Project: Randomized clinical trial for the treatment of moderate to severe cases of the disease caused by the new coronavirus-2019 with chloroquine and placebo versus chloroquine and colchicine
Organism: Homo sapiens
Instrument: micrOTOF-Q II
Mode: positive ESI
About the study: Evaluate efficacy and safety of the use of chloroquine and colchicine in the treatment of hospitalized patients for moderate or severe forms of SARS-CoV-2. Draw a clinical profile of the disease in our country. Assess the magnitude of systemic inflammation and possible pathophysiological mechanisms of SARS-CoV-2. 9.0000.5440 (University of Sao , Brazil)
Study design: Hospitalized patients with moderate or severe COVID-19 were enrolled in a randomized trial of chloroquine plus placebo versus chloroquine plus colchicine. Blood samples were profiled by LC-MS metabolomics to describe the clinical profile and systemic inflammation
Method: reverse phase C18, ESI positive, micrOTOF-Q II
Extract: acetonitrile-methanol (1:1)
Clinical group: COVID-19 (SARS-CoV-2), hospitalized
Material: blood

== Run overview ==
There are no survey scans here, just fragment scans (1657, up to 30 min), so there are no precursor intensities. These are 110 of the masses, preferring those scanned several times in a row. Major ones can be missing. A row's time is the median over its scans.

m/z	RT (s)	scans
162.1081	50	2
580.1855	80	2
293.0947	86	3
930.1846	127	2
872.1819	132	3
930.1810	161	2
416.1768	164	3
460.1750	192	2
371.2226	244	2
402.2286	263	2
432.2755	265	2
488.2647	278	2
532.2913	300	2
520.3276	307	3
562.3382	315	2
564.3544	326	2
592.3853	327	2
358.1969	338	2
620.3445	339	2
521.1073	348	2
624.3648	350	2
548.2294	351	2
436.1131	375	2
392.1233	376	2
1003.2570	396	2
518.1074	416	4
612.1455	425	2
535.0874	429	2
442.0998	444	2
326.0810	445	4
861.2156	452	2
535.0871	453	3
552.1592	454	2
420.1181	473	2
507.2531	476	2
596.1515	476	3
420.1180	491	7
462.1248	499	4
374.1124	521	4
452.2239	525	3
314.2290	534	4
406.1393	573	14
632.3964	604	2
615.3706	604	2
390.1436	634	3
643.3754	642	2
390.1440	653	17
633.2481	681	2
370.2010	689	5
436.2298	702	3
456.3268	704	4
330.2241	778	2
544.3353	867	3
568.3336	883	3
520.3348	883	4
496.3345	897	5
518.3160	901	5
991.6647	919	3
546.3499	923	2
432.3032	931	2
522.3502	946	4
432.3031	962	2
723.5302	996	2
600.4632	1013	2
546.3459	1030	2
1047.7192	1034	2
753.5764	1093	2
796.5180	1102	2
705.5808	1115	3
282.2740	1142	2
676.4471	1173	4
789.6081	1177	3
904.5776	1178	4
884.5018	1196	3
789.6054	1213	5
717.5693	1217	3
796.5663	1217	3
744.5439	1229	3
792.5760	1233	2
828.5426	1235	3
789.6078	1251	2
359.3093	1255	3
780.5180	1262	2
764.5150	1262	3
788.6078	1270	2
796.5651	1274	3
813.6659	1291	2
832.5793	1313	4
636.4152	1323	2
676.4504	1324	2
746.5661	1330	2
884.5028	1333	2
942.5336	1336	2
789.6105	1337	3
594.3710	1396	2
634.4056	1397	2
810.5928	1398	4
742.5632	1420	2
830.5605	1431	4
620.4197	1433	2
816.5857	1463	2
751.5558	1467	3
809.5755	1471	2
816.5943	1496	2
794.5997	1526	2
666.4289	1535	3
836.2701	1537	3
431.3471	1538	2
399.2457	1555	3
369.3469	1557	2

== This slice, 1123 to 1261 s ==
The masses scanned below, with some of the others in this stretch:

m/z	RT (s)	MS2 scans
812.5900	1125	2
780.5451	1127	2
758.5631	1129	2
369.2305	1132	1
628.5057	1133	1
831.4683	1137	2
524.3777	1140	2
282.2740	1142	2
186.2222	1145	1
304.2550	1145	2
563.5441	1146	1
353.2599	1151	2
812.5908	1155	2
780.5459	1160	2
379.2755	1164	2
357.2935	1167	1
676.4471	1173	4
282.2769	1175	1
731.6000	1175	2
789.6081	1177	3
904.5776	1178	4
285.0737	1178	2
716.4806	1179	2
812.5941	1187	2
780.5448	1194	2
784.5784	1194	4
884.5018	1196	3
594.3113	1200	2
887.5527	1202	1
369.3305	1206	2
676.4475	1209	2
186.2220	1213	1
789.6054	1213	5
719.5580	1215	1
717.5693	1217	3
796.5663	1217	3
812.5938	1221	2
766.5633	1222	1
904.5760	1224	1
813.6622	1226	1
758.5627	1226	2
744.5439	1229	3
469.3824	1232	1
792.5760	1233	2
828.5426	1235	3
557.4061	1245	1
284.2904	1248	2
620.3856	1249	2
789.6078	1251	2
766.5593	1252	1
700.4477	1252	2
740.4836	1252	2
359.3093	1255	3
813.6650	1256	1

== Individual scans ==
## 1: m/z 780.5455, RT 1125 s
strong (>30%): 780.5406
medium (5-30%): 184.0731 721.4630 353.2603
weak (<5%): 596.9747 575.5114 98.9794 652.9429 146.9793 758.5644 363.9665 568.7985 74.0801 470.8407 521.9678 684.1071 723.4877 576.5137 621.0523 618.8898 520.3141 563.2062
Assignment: Composition C42H80NNaO8P+; not identified further. This ion alone may not settle the call.

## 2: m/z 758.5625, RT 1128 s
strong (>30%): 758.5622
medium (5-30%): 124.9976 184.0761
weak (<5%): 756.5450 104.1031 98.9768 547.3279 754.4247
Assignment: Composition C42H81NO8P+; not identified further.

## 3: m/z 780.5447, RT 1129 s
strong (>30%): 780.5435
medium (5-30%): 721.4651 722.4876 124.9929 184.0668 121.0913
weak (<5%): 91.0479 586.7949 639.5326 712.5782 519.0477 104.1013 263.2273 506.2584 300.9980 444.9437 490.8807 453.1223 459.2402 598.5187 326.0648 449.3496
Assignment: Composition C42H80NNaO8P+; not identified further. This ion alone may not settle the call.

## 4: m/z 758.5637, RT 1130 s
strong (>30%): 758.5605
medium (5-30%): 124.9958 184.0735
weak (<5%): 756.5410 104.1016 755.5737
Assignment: PC 34:2, C42H80NO8P, [M+H]+; phosphatidylcholine by its class-specific fragments.

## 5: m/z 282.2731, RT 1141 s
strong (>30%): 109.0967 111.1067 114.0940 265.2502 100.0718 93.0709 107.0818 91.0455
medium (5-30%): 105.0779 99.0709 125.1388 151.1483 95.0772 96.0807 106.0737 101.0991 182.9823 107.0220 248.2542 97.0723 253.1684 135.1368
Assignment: No confident match or formula.

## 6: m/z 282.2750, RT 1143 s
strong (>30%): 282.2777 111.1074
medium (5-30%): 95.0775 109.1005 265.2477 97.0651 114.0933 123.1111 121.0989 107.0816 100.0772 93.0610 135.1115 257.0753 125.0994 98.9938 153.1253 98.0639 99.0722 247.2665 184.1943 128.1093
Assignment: Best ion formula, uncertain: C18H36NO+.

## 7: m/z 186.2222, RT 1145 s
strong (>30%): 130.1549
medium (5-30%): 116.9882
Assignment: Best ion formula, uncertain: C12H28N+. Much of the strong signal is not assigned to this ion.

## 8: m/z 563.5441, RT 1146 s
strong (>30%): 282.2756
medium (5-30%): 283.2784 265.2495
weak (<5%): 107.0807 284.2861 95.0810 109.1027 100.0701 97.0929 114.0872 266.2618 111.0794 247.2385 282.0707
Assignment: Composition C36H71N2O2+; not identified further. (p = 0.98). Likely class: Fatty Acyls.
Fragment ions:
- 265.2495 C18H33O+
- 282.2756 C18H36NO+

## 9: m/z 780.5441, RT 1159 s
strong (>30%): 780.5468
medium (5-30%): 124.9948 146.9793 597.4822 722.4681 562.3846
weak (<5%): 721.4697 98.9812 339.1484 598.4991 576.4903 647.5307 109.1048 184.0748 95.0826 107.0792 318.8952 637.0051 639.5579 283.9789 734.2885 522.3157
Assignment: Best ion formula, uncertain: C42H80NNaO8P+. This scan alone may not settle the call.

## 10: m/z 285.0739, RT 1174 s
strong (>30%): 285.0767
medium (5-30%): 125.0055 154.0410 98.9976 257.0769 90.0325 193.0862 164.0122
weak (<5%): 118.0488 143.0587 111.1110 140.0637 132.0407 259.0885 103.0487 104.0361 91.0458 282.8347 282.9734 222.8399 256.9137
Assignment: Small ions: 118.0488 C4H8NO3+, 103.0487 C3H7N2O2+.

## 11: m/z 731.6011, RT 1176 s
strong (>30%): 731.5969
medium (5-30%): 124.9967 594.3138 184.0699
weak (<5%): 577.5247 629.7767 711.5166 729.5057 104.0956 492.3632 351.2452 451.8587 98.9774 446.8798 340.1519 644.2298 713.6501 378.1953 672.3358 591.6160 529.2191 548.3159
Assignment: Best ion formula, uncertain: C41H84N2O6P+.

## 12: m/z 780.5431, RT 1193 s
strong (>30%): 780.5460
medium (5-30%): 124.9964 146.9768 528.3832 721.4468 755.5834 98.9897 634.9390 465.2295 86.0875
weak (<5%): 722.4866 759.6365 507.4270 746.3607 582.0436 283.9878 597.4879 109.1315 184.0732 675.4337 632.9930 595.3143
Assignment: Best ion formula, uncertain: C42H80NNaO8P+. This ion alone may not settle the call.

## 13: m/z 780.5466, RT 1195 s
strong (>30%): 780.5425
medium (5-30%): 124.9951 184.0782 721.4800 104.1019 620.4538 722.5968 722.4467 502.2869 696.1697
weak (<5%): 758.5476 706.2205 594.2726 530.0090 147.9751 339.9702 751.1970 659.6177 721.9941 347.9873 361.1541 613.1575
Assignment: Best ion formula, uncertain: C44H79NO8P+.

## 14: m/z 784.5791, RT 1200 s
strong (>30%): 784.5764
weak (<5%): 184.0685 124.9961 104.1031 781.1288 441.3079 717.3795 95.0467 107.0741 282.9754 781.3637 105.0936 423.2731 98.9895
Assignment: Best ion formula, uncertain: C44H83NO8P+.

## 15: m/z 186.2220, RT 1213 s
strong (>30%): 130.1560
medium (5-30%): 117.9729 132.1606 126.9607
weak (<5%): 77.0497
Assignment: Best ion formula, uncertain: C12H28N+. This scan alone may not settle the call. Much of the strong signal is not assigned to this ion.

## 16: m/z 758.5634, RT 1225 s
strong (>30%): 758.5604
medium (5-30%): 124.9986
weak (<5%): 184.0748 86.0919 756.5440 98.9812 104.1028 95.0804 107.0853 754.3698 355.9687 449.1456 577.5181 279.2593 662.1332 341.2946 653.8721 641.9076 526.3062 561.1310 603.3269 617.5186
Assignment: Fragments are those of a phosphatidylcholine. Mass fits PC 34:2, C42H80NO8P, as [M+H]+. Only the total of carbons and double bonds is known.
Fragment ions:
- 107.0853 C8H11+
- 124.9986 C2H6O4P+
- 184.0748 C12H10NO+
- 577.5181 C37H69O4+ (C5H12NO4P lost)
- 758.5604 C42H81NO8P+ precursor

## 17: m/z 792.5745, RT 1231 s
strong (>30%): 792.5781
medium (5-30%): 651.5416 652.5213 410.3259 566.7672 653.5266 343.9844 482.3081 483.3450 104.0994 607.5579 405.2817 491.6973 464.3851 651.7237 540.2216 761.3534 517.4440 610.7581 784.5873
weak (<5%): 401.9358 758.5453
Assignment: [M+H]+ of PS 36:0, C42H82NO10P (rule-based lipid annotation).
Fragment ions:
- 410.3259 C24H44NO4+
- 464.3851 C25H55NO4P+
- 483.3450 C24H52O7P+
- 517.4440 C30H61O6+
- 652.5213 C35H75NO7P+ (C7H8O3 lost)
- 792.5781 C42H83NO10P+ precursor

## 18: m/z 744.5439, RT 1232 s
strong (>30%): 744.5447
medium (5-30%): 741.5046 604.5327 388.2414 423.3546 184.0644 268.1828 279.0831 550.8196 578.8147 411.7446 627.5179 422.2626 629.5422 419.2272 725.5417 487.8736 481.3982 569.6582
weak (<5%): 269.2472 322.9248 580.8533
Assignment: Best ion formula, uncertain: C41H79NO8P+. This scan alone may not settle the call.

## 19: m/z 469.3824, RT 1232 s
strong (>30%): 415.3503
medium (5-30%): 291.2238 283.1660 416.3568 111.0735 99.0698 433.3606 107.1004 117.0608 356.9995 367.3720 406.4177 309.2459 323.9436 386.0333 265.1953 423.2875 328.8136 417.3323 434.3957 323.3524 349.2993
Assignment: Precursor loses 2 H2O to 433.3606, 3 H2O to 415.3503.

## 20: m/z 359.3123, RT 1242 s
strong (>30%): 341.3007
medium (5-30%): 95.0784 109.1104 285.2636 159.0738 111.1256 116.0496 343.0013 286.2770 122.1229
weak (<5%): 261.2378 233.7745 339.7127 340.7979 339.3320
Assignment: Precursor loses H2O to 341.3007. Candidate ion formulas, none certain: C21H43O4+, score 0.58. The first would be C21H42O4 as [M+H]+.

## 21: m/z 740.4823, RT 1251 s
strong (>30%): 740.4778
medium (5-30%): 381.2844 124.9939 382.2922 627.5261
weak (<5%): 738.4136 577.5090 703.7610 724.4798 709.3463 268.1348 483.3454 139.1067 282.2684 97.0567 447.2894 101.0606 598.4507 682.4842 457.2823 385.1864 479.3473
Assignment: Small ions: 101.0606 C5H9O2+.

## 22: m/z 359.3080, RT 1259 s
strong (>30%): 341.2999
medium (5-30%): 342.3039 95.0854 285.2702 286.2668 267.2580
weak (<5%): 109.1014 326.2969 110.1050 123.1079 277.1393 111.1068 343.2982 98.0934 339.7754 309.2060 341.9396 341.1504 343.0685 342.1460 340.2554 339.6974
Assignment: Precursor loses H2O to 341.2999. Small ions: 95.0854 C7H11+.

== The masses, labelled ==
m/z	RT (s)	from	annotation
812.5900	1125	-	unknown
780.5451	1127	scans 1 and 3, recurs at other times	probably C42H80NNaO8P+ (perhaps background, or a peak's tail)
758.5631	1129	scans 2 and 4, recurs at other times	PC 34:2, C42H80NO8P [M+H]+ (perhaps background, or a peak's tail)
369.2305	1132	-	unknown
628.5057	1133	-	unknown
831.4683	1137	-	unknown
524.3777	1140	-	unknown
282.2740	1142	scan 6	tentatively C18H36NO+
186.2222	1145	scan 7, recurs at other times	tentatively C12H28N+ (the spectrum may be mixed) (perhaps background, or a peak's tail)
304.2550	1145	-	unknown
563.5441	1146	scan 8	C36H71N2O2+
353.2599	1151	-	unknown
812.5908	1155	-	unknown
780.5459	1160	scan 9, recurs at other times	tentatively C42H80NNaO8P+ (perhaps background, or a peak's tail)
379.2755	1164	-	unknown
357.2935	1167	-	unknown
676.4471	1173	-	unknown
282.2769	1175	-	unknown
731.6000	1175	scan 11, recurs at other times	tentatively C41H84N2O6P+ (perhaps background, or a peak's tail)
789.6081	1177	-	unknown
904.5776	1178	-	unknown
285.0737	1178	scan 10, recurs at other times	unknown (perhaps background, or a peak's tail)
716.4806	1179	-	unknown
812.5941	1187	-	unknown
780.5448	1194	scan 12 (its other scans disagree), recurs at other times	tentatively C42H80NNaO8P+ (perhaps background, or a peak's tail)
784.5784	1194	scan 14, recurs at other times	tentatively C44H83NO8P+ (perhaps background, or a peak's tail)
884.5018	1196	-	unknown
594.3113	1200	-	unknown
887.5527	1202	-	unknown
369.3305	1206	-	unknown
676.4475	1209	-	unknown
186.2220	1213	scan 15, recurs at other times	tentatively C12H28N+ (the spectrum may be mixed) (perhaps background, or a peak's tail)
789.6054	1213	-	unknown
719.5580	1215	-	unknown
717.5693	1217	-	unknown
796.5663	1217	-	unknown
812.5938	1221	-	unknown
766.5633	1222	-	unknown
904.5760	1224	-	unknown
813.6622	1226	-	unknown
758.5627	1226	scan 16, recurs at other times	PC 34:2, C42H80NO8P [M+H]+ (perhaps background, or a peak's tail)
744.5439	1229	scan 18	tentatively C41H79NO8P+
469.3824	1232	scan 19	unknown
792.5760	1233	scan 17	PS 36:0, C42H82NO10P [M+H]+
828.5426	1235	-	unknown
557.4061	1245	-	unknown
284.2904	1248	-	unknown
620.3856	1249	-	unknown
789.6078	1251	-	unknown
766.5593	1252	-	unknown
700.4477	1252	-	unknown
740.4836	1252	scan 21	unknown
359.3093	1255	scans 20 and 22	unknown
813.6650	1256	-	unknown